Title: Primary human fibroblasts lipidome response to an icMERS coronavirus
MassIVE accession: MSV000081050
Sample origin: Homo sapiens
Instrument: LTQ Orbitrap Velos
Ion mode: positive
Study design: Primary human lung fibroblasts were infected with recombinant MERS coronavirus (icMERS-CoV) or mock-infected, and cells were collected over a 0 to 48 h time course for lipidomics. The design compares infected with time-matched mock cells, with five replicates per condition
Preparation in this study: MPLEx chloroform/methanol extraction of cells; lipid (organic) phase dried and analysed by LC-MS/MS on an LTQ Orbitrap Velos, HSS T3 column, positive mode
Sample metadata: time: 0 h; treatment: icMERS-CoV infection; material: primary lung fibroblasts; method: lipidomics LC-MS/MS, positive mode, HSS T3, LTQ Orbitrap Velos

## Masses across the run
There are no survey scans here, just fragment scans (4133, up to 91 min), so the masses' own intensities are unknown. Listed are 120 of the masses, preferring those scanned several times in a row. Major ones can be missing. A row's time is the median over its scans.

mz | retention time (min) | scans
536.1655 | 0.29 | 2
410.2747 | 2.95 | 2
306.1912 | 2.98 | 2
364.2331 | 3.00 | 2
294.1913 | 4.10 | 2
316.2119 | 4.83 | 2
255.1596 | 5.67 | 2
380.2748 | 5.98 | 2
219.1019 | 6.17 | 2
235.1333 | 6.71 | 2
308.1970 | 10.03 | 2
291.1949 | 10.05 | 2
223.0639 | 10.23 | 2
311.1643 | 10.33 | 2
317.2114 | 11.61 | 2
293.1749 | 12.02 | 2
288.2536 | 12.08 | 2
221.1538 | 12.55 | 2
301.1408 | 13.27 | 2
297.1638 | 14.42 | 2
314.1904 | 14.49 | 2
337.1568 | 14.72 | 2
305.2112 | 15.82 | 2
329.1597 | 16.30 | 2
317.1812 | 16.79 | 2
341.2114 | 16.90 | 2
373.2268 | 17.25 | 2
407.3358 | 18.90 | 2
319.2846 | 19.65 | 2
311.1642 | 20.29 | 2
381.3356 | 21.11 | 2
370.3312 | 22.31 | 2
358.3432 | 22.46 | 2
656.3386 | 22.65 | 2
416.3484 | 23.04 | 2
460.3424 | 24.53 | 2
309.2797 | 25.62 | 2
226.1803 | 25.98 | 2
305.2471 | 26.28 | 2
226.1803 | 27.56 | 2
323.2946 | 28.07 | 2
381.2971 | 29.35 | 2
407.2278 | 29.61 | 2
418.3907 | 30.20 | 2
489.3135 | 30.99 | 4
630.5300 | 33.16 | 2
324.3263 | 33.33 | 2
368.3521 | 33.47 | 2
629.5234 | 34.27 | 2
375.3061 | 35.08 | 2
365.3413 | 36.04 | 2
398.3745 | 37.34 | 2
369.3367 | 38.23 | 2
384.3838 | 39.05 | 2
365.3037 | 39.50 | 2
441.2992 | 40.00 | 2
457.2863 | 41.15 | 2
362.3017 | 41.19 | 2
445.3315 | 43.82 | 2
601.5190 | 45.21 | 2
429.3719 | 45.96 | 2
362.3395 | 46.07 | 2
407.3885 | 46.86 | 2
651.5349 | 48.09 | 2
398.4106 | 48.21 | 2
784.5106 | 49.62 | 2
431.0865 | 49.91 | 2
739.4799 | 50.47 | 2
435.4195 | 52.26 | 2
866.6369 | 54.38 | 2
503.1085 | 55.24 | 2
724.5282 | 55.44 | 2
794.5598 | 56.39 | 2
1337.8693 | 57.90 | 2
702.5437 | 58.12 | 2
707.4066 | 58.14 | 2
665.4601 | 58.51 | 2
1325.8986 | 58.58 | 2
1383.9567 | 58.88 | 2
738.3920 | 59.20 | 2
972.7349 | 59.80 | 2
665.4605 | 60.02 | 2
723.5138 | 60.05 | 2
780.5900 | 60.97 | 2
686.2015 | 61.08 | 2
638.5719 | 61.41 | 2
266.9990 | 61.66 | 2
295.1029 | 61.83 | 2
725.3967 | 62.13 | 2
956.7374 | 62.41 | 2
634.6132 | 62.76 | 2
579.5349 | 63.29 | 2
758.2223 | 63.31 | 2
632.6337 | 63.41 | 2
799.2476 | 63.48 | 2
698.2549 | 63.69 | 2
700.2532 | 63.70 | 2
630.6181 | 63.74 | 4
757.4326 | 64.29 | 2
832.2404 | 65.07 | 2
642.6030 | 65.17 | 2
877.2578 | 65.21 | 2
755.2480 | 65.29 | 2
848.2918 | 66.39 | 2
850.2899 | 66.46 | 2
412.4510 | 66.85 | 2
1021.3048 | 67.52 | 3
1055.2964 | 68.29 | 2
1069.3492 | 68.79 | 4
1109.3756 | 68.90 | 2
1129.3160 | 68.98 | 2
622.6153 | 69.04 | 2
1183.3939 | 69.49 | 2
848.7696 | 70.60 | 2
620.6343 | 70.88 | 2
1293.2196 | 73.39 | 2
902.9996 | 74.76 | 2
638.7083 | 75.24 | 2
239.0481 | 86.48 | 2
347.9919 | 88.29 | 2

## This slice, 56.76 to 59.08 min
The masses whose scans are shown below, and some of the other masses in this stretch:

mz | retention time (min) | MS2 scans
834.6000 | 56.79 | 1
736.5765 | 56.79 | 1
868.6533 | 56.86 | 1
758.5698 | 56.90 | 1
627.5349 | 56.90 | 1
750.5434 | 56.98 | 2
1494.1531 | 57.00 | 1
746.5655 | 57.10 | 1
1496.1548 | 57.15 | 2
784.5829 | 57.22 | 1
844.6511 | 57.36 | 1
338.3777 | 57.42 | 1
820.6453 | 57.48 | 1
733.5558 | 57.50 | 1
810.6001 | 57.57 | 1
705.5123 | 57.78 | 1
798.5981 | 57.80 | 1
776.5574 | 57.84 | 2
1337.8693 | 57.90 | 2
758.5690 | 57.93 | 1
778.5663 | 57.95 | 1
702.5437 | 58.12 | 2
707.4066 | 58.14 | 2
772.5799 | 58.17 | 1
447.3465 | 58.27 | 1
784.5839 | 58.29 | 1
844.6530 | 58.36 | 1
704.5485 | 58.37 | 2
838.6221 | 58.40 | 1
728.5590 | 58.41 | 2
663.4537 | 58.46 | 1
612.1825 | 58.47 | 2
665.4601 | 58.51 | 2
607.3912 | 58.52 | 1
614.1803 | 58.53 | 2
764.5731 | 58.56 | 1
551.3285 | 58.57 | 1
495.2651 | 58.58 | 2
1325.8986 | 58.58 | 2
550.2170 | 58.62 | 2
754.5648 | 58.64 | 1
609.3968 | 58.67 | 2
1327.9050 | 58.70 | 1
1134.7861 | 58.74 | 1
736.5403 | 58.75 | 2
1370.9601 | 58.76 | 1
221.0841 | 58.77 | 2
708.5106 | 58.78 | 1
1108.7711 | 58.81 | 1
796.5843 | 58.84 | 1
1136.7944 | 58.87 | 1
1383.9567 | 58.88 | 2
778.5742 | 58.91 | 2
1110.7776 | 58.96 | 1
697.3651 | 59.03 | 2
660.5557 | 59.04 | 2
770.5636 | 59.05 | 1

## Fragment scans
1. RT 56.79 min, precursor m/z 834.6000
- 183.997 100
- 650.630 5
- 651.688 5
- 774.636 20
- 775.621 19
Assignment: Tentative composition C48H85NO8P+. This scan alone may not settle the call. Some main peaks are unassigned, so the spectrum may be mixed.

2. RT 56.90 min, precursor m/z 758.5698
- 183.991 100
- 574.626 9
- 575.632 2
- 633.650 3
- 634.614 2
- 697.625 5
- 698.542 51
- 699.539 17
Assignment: Tentative composition C42H81NO8P+. Likely class: Glycerophospholipids. This scan alone may not settle the call.
Peak formulas, by exact mass: 183.991 C7H5O4P+•; 574.626 C40H80N+ loss of C2HO8P

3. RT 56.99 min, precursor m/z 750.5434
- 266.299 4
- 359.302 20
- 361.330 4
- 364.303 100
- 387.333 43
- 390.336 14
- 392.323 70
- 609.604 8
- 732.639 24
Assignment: Composition C43H77NO7P+; not identified further. This scan alone may not settle the call.

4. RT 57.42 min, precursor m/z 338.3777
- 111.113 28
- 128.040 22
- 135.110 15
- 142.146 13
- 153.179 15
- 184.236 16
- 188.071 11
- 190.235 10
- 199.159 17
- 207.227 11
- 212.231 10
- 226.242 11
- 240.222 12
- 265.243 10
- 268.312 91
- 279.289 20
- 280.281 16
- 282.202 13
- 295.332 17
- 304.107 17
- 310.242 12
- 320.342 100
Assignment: Tentative composition C23H48N+. Some main peaks are unassigned, so the spectrum may be mixed.

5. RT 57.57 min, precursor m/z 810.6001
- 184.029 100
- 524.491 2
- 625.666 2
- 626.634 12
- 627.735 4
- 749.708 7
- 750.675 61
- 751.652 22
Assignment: Tentative composition C46H85NO8P+. This scan alone may not settle the call.

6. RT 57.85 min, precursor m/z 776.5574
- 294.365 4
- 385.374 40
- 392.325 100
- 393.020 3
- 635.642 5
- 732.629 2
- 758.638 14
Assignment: Composition C45H79NO7P+; not identified further. This scan alone may not settle the call.

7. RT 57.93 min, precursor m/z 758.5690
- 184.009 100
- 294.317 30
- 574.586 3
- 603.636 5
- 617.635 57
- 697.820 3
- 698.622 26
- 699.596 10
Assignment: Composition C42H81NO8P+; not identified further. This scan alone may not settle the call.

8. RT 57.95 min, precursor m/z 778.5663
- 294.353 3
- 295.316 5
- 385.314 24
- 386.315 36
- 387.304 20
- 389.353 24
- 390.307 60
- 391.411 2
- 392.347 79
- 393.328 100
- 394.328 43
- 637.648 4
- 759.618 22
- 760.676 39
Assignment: Tentative composition C45H79NO7P+. What was isolated is the M+2 isotope of that ion.

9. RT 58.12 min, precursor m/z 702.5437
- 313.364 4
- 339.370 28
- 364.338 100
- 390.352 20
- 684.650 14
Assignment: Composition C39H77NO7P+; not identified further. This scan alone may not settle the call. Some main peaks are unassigned, so the spectrum may be mixed.

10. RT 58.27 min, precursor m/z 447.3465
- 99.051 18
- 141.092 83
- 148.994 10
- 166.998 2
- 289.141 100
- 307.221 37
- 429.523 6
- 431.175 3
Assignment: Tentative composition C28H47O4+. Some main peaks are unassigned, so the spectrum may be mixed.

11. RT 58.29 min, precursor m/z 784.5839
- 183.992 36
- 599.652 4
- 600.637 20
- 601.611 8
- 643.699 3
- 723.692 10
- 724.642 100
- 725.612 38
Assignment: Tentative composition C44H83NO8P+. This scan alone may not settle the call. Some main peaks are unassigned, so the spectrum may be mixed.

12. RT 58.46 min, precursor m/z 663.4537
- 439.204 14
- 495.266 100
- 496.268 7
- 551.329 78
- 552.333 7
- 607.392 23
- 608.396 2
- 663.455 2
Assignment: [M+H]+ of C42H63O4P; best candidate, uncertain: Tris(2,4-di-tert-butylphenyl)phosphate, CC(C)(C)c1ccc(OP(=O)(Oc2ccc(C(C)(C)C)cc2C(C)(C)C)Oc2ccc(C(C)(C)C)cc2C(C)(C)C)c(C(C)(C)C)c1. Likely class: Organic phosphoric acids and derivatives.
Ranked candidates for C42H63O4P [M+H]+: 0.64 Tris(2,4-di-tert-butylphenyl)phosphate, CC(C)(C)c1ccc(OP(=O)(Oc2ccc(C(C)(C)C)cc2C(C)(C)C)Oc2ccc(C(C)(C)C)cc2C(C)(C)C)c(C(C)(C)C)c1; 0.36 none of these
Peak formulas, by exact mass: 439.204 C26H32O4P+; 495.266 C30H40O4P+ loss of C12H24; 551.329 C34H48O4P+ loss of C8H16; 607.392 C38H56O4P+ loss of C4H8; 663.455 C42H64O4P+ (precursor)

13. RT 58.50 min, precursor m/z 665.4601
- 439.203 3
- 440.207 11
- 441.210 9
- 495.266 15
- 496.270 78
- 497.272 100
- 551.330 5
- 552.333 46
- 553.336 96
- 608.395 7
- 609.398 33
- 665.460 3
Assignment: Tentative composition C42H64O4P+. What was isolated is the M+2 isotope of that ion.

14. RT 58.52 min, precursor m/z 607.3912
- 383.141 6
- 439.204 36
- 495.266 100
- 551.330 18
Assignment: Likely formula C38H55O4P ([M+H]+, ion C38H56O4P+). Likely class: Organic phosphoric acids and derivatives.
Ranked candidates for C38H55O4P [M+H]+: 0.16 CC(C)(C)c1ccc(OP(=O)(Oc2ccc(C(C)(C)C)cc2C(C)(C)C)Oc2ccc(C(C)(C)C)cc2C(C)(C)C)cc1 (in silico); 0.04 (2-tert-butylphenyl) bis(2,4-ditert-butylphenyl) phosphate, CC(C)(C)c1ccc(OP(=O)(Oc2ccccc2C(C)(C)C)Oc2ccc(C(C)(C)C)cc2C(C)(C)C)c(C(C)(C)C)c1; 0.80 none of these
Peak formulas, by exact mass: 383.141 C22H24O4P+; 439.204 C26H32O4P+ loss of C12H24; 495.266 C30H40O4P+ loss of C8H16; 551.330 C34H48O4P+ loss of C4H8

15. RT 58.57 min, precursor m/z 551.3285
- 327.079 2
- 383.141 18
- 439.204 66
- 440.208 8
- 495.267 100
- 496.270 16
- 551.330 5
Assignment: Likely formula C34H47O4P ([M+H]+, ion C34H48O4P+).
Ranked candidates for C34H47O4P [M+H]+: 0.19 bis(2,4-ditert-butylphenyl) phenyl phosphate, CC(C)(C)c1ccc(OP(=O)(Oc2ccccc2)Oc2ccc(C(C)(C)C)cc2C(C)(C)C)c(C(C)(C)C)c1; 0.03 CC(C)(C)c1ccc(OP(=O)(Oc2ccc(C(C)(C)C)cc2)Oc2ccc(C(C)(C)C)cc2C(C)(C)C)cc1 (in silico); 0.78 none of these
Peak formulas, by exact mass: 383.141 C22H24O4P+ loss of C12H24; 439.204 C26H32O4P+ loss of C8H16; 495.267 C30H40O4P+ loss of C4H8; 551.330 C34H48O4P+ (precursor)

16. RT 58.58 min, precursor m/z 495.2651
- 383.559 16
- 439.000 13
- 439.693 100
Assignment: Composition C30H40O4P+; not identified further. This scan alone may not settle the call. Some main peaks are unassigned, so the spectrum may be mixed.

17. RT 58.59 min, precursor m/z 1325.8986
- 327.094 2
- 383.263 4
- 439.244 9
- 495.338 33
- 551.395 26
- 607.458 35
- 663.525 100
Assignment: Composition C84H127O8P2+; not identified further. Another ion of the same compound would help confirm this. Some main peaks are unassigned, so the spectrum may be mixed.

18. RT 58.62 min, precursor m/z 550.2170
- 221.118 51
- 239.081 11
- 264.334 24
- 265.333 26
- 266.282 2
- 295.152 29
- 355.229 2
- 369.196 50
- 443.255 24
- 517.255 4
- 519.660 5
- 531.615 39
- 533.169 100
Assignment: Likely siloxane background ion. This scan alone may not settle the call.

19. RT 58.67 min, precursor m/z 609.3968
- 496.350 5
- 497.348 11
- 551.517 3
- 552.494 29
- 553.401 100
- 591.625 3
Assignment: Tentative composition C38H56O4P+. What was isolated is the M+2 isotope of that ion.

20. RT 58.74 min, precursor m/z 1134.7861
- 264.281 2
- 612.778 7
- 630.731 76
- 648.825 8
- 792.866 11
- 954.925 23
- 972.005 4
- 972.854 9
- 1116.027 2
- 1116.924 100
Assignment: Tentative composition C60H112NO18+. This scan alone may not settle the call. Some main peaks are unassigned, so the spectrum may be mixed.

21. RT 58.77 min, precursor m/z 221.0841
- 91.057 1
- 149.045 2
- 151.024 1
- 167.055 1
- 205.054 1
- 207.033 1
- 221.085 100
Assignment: Likely siloxane background ion. This scan alone may not settle the call.

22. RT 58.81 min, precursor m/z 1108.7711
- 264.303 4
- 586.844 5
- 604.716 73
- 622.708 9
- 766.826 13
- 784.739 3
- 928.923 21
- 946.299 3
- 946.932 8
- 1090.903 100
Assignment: Tentative composition C58H110NO18+. This scan alone may not settle the call. Some main peaks are unassigned, so the spectrum may be mixed.

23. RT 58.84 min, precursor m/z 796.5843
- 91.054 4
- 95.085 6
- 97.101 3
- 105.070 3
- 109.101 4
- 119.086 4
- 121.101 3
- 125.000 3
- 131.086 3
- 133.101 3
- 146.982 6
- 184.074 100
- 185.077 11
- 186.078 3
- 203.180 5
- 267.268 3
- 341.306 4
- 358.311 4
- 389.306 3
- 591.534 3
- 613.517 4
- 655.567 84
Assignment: Composition C45H83NO8P+; not identified further. Likely class: Glycerophospholipids.
Peak formulas, by exact mass: 95.085 C7H11+; 109.101 C8H13+; 119.086 C9H11+; 184.074 C5H15NO4P+; 203.180 C15H23+; 341.306 C21H41O3+; 613.517 C40H69O4+ loss of C5H14NO4P; 655.567 C43H75O4+ loss of C2H8NO4P

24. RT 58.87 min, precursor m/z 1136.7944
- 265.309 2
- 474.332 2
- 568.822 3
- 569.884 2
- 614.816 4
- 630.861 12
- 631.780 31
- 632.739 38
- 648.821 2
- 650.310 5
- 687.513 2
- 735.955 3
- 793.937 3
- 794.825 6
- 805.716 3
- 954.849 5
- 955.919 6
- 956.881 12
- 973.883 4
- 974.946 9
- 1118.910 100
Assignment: Tentative composition C60H112NO18+. What was isolated is the M+2 isotope of that ion.

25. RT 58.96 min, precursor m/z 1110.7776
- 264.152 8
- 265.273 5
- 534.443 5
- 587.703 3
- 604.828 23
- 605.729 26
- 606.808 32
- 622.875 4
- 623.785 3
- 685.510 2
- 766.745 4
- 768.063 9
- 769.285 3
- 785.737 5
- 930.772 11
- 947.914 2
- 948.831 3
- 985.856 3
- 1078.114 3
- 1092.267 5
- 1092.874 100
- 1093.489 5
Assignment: Tentative composition C58H110NO18+. What was isolated is the M+2 isotope of that ion.

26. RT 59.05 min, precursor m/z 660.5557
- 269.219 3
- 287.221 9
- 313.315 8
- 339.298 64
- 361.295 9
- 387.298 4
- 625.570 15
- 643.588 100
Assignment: Tentative composition C41H74NO5+. Some main peaks are unassigned, so the spectrum may be mixed.

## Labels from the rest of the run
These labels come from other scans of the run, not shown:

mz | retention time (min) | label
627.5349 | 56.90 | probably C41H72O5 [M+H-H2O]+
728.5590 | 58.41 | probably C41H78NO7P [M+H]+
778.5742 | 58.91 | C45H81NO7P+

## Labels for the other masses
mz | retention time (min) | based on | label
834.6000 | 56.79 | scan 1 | tentatively C48H85NO8P+ (the spectrum may be mixed)
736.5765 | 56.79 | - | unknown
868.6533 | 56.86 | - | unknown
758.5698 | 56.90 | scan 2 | tentatively C42H81NO8P+
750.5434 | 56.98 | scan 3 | probably C43H77NO7P+
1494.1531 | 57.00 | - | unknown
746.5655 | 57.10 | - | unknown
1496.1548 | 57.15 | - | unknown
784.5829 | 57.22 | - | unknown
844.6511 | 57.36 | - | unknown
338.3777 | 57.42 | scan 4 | tentatively C23H48N+ (the spectrum may be mixed)
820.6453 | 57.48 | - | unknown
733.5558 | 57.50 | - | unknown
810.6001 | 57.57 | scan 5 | tentatively C46H85NO8P+
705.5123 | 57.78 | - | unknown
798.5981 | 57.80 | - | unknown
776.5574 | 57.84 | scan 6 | probably C45H79NO7P+
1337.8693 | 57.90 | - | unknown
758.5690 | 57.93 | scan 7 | probably C42H81NO8P+
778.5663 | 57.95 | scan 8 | perhaps an isotope peak of C45H79NO7P+
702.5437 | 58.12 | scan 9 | probably C39H77NO7P+ (the spectrum may be mixed)
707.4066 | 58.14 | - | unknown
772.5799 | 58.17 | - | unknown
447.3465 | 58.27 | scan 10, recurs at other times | tentatively C28H47O4+ (the spectrum may be mixed) (perhaps background, or a peak's tail)
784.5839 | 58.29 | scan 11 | tentatively C44H83NO8P+ (the spectrum may be mixed)
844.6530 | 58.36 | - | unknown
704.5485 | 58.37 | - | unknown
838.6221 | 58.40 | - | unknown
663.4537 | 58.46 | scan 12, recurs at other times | tentatively Tris(2,4-di-tert-butylphenyl)phosphate, C42H63O4P [M+H]+, usually a lab contaminant (perhaps background, or a peak's tail)
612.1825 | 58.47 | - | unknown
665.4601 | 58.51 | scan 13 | perhaps an isotope peak of C42H64O4P+
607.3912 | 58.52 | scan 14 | probably C38H55O4P [M+H]+
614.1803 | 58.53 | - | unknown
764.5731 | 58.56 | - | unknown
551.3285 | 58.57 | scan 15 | probably C34H47O4P [M+H]+
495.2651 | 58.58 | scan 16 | probably C30H40O4P+ (the spectrum may be mixed)
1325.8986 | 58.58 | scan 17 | probably C84H127O8P2+ (the spectrum may be mixed)
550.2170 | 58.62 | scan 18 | probably a siloxane background ion
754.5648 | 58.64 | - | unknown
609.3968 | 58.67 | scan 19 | perhaps an isotope peak of C38H56O4P+
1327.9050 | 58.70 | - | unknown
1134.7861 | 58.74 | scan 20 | tentatively C60H112NO18+ (the spectrum may be mixed)
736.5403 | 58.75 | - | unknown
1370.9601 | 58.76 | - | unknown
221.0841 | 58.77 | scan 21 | probably a siloxane background ion
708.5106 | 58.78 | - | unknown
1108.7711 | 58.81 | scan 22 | tentatively C58H110NO18+ (the spectrum may be mixed)
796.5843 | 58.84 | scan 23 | C45H83NO8P+
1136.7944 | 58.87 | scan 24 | perhaps an isotope peak of C60H112NO18+
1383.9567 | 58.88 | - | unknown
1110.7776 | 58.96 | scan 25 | perhaps an isotope peak of C58H110NO18+
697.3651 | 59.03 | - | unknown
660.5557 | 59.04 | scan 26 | tentatively C41H74NO5+ (the spectrum may be mixed)
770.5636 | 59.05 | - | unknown